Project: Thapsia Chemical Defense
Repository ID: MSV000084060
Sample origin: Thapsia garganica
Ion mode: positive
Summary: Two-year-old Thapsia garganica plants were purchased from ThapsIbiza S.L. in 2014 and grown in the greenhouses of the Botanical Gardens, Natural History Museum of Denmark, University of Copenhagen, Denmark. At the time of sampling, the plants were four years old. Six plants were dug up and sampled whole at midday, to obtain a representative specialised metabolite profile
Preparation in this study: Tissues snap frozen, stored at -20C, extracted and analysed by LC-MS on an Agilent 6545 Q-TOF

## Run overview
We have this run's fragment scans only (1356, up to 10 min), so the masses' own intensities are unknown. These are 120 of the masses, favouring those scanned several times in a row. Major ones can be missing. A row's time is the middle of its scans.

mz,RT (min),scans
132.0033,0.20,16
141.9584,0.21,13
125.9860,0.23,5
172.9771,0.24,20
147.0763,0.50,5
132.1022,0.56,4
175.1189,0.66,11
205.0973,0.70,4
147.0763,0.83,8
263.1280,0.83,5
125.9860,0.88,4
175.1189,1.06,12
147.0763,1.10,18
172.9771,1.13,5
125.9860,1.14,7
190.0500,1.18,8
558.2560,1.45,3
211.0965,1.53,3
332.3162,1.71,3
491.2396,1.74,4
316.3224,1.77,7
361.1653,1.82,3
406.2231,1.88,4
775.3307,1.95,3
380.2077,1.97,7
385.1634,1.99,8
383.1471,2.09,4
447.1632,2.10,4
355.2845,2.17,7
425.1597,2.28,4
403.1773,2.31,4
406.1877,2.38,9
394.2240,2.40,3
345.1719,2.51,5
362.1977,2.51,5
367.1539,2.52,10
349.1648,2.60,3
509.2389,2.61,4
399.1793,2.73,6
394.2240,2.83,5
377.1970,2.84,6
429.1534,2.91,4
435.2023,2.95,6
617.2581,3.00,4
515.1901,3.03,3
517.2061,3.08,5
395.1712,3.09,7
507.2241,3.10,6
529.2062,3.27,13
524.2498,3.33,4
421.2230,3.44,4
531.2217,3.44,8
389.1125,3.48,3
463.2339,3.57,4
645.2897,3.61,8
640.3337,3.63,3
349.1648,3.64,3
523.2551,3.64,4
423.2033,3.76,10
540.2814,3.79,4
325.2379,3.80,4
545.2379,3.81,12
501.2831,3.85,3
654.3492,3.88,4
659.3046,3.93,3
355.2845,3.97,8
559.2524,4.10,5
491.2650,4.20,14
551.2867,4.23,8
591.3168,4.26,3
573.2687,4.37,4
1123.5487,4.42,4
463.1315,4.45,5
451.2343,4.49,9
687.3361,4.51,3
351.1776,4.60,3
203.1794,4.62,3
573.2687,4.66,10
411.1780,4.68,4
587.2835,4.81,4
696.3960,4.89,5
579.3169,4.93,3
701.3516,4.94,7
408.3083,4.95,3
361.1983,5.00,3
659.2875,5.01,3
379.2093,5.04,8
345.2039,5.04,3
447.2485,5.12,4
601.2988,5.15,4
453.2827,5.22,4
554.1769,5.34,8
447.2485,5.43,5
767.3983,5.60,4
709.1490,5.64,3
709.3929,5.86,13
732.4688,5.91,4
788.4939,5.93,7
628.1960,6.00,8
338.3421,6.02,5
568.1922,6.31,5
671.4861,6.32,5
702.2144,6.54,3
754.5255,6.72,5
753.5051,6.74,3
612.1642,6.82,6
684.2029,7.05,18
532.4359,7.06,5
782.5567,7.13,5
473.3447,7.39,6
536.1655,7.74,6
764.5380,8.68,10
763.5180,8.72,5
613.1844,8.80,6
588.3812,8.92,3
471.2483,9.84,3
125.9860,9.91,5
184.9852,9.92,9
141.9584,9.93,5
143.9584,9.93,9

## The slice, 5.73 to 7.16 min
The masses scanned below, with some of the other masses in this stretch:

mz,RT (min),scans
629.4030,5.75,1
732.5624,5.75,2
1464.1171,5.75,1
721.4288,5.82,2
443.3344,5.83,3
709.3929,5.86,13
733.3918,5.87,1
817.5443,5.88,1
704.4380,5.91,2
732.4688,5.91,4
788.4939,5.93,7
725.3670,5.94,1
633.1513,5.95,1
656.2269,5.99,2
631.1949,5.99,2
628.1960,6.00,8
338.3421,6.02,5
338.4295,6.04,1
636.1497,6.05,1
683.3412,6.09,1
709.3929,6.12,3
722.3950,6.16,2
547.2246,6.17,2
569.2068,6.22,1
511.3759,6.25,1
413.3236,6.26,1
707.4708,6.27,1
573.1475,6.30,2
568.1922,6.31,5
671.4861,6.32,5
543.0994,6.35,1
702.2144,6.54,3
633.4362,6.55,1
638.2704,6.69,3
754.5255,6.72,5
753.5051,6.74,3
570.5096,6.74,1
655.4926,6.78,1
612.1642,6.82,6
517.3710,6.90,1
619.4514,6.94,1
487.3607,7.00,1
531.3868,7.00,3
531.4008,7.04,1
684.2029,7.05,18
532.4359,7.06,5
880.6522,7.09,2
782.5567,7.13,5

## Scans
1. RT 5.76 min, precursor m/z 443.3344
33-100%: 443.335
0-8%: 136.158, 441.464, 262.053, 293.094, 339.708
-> Best ion formula, uncertain: C23H48NaO6+. A better scan would help confirm this.

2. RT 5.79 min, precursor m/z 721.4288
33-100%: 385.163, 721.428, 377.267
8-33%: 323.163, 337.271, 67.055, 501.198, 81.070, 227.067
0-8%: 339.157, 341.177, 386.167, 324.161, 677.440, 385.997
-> Low-mass fragments fit 81.070 C6H9+, 67.055 C5H7+. Formula: undetermined. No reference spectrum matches.

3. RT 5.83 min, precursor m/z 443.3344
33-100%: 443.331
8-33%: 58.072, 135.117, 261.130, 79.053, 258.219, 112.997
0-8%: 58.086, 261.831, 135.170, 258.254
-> Best ion formula, uncertain: C23H48NaO6+. A better scan would help confirm this.
Annotated peaks:
  135.117: C10H15+
  261.130: C10H22NaO6+ (loss of C13H26)
  443.331: C23H48NaO6+ (precursor)
Possible structures for C23H48O6 [M+Na]+ (probability):
  2-[2-[2-[2-(2-tridecoxyethoxy)ethoxy]ethoxy]ethoxy]ethanol, CCCCCCCCCCCCCOCCOCCOCCOCCOCCO 18%
  not listed 82%

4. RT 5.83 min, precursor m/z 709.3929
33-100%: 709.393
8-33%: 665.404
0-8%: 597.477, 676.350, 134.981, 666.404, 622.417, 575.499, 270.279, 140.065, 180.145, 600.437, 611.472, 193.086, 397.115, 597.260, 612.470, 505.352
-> Best ion formula, uncertain: C39H58NaO10+.
Annotated peaks:
  193.086: C11H13O3+
  665.404: C38H58NaO8+ (loss of CO2)
  709.393: C39H58NaO10+ (precursor)

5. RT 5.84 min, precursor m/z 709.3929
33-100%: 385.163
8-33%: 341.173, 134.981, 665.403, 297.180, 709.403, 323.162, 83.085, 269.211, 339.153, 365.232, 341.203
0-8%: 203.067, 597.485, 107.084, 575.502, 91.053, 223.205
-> Losses from the precursor: CO2 to 665.403. Low-mass fragments fit 83.085 C6H11+. Formula: undetermined. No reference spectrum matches.

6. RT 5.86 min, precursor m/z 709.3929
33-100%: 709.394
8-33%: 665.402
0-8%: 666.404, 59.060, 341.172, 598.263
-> Losses from the precursor: CO2 to 665.402. Low-mass fragments fit 59.060 C2H7N2+. Formula: undetermined. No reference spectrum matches.

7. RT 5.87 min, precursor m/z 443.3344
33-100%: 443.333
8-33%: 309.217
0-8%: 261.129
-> Best ion formula, uncertain: C23H48NaO6+. A better scan would help confirm this.

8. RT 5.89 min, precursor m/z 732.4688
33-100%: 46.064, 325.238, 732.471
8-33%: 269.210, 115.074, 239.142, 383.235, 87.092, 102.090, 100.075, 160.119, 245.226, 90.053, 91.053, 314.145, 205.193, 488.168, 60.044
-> Low-mass fragments fit 87.092 C4H11N2+, 60.044 C2H6NO+, 46.064 C2H8N+. Formula: undetermined. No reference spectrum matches.

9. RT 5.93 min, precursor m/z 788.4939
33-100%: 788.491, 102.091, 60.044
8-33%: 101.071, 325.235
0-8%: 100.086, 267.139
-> Low-mass fragments fit 101.071 C4H9N2O+, 100.086 C4H10N3+, 60.044 C2H6NO+. Formula: undetermined. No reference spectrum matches.

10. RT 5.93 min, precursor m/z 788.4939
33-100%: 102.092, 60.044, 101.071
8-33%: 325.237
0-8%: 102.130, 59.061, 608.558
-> Low-mass fragments fit 101.071 C4H9N2O+, 60.044 C2H6NO+, 59.061 C2H7N2+. Formula: undetermined. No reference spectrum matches.

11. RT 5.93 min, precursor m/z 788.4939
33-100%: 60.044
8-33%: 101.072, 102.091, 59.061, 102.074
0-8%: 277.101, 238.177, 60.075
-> Low-mass fragments fit 101.072 C4H9N2O+, 60.044 C2H6NO+, 59.061 C2H7N2+. Formula: undetermined. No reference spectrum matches.

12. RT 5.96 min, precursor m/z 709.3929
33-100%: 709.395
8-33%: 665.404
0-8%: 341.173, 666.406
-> Losses from the precursor: CO2 to 665.404. Tentative formulas, best first: C39H58NaO10+ 0.12. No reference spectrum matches.

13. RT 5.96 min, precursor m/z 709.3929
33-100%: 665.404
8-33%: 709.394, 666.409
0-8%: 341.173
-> Losses from the precursor: CO2 to 665.404. Tentative formulas, best first: C41H57O10+ 0.25. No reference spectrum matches.

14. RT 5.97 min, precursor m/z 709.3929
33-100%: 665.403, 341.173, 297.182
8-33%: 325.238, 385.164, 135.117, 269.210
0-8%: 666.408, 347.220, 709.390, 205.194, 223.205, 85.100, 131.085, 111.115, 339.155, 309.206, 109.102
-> Losses from the precursor: CO2 to 665.403. Low-mass fragments fit 135.117 C10H15+. Tentative formulas, best first: C41H57O10+ 0.33. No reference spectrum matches.

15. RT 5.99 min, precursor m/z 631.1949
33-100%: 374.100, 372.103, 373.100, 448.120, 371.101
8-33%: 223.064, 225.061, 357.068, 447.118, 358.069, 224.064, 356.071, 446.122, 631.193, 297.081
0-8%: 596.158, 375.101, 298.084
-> Likely siloxane background ion. A better scan would help confirm this.

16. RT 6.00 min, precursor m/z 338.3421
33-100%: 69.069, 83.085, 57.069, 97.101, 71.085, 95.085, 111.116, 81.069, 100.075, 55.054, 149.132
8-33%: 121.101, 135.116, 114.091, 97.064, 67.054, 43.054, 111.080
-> Likely formula C22H43NO ([M+H]+, ion C22H44NO+). Class: Fatty Acyls.
Annotated peaks:
  43.054: C3H7+
  55.054: C4H7+
  57.069: C4H9+
  67.054: C5H7+
  69.069: C5H9+
  71.085: C5H11+
  81.069: C6H9+
  83.085: C6H11+
  95.085: C7H11+
  97.064: C6H9O+
  97.101: C7H13+
  100.075: C5H10NO+
  111.080: C7H11O+
  111.116: C8H15+
  114.091: C6H12NO+
  121.101: C9H13+
  135.116: C10H15+
  149.132: C11H17+

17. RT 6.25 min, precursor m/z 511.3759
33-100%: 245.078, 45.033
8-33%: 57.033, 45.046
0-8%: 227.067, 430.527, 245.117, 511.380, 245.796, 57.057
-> Low-mass fragments fit 57.033 C3H5O+, 45.033 C2H5O+. Formula: undetermined. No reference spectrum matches.

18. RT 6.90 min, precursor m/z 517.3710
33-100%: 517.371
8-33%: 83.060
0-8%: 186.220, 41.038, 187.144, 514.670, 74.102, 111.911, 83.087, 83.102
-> Best ion formula, uncertain: C26H54NaO8+. This ion alone may not settle the call.

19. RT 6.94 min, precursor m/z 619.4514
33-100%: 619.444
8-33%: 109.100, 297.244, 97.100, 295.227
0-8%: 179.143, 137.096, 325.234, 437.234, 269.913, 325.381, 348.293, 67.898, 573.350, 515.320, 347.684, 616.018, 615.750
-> Low-mass fragments fit 97.100 C7H13+. Tentative formulas, best first: C32H63N2O9+ 0.12. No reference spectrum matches.

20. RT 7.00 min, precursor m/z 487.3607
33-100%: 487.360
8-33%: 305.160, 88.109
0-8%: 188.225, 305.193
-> Best ion formula, uncertain: C25H52NaO7+. A better scan would help confirm this.

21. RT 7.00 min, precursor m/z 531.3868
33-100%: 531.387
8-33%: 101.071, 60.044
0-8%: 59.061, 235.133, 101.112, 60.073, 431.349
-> Best ion formula, uncertain: C27H56NaO8+. This ion alone may not settle the call.

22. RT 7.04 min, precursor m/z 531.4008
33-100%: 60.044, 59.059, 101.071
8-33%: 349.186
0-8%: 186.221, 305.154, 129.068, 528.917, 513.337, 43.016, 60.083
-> Low-mass fragments fit 101.071 C4H9N2O+, 60.044 C2H6NO+, 59.059 C2H7N2+. Tentative formulas, best first: C28H55N2O7+ 0.18. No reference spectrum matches.

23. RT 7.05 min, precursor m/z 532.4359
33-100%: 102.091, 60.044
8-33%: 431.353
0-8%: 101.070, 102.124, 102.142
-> Tentative formulas, best first: C33H58NO4+ 0.77. Assuming C33H58NO4+: fragment formulas: 431.353 C28H47O3+, 102.091 C5H12NO+, 60.044 C2H6NO+. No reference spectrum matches.

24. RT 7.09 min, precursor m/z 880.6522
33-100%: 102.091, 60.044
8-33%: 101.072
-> Low-mass fragments fit 101.072 C4H9N2O+, 60.044 C2H6NO+. Formula: undetermined. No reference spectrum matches.

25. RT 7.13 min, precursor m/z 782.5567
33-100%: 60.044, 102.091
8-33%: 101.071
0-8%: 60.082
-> Low-mass fragments fit 101.071 C4H9N2O+, 60.044 C2H6NO+. Formula: undetermined. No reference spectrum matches.

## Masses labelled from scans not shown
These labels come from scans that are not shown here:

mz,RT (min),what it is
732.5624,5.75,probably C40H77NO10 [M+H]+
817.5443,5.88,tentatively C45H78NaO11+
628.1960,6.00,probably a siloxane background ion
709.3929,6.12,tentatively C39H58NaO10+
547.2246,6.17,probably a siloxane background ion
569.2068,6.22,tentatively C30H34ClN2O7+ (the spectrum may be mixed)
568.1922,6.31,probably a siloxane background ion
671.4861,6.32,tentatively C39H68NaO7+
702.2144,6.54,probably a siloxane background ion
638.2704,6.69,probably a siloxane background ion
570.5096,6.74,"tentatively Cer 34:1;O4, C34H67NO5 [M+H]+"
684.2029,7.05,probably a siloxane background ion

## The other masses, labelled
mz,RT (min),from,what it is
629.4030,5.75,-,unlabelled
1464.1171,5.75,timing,probably [2M+H]+ of the molecule that gives 732.5624 (C40H77NO10)
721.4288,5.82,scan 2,unlabelled
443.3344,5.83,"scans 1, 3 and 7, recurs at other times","tentatively C23H48NaO6+ (perhaps background, or a peak's tail)"
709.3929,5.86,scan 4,tentatively C39H58NaO10+
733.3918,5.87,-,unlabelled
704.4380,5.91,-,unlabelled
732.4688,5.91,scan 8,unlabelled
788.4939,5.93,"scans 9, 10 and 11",unlabelled
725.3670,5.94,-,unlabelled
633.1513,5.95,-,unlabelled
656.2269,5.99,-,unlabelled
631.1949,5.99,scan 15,probably a siloxane background ion
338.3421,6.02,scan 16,probably C22H43NO [M+H]+
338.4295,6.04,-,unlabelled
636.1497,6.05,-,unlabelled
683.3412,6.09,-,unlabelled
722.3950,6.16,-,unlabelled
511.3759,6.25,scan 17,unlabelled
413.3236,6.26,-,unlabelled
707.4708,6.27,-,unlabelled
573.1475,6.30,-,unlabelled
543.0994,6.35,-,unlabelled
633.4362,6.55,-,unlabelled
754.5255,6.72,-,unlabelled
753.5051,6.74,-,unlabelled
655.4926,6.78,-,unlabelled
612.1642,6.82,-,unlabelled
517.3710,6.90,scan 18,tentatively C26H54NaO8+
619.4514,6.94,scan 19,unlabelled
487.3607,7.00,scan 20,tentatively C25H52NaO7+
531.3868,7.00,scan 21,tentatively C27H56NaO8+
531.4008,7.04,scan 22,unlabelled
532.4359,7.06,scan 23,unlabelled
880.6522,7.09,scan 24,unlabelled
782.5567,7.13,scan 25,unlabelled

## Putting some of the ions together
- At 5.75 min, 2 masses probably come from one molecule, C40H77NO10: 732.5624 [M+H]+ and 1464.1171 [2M+H]+.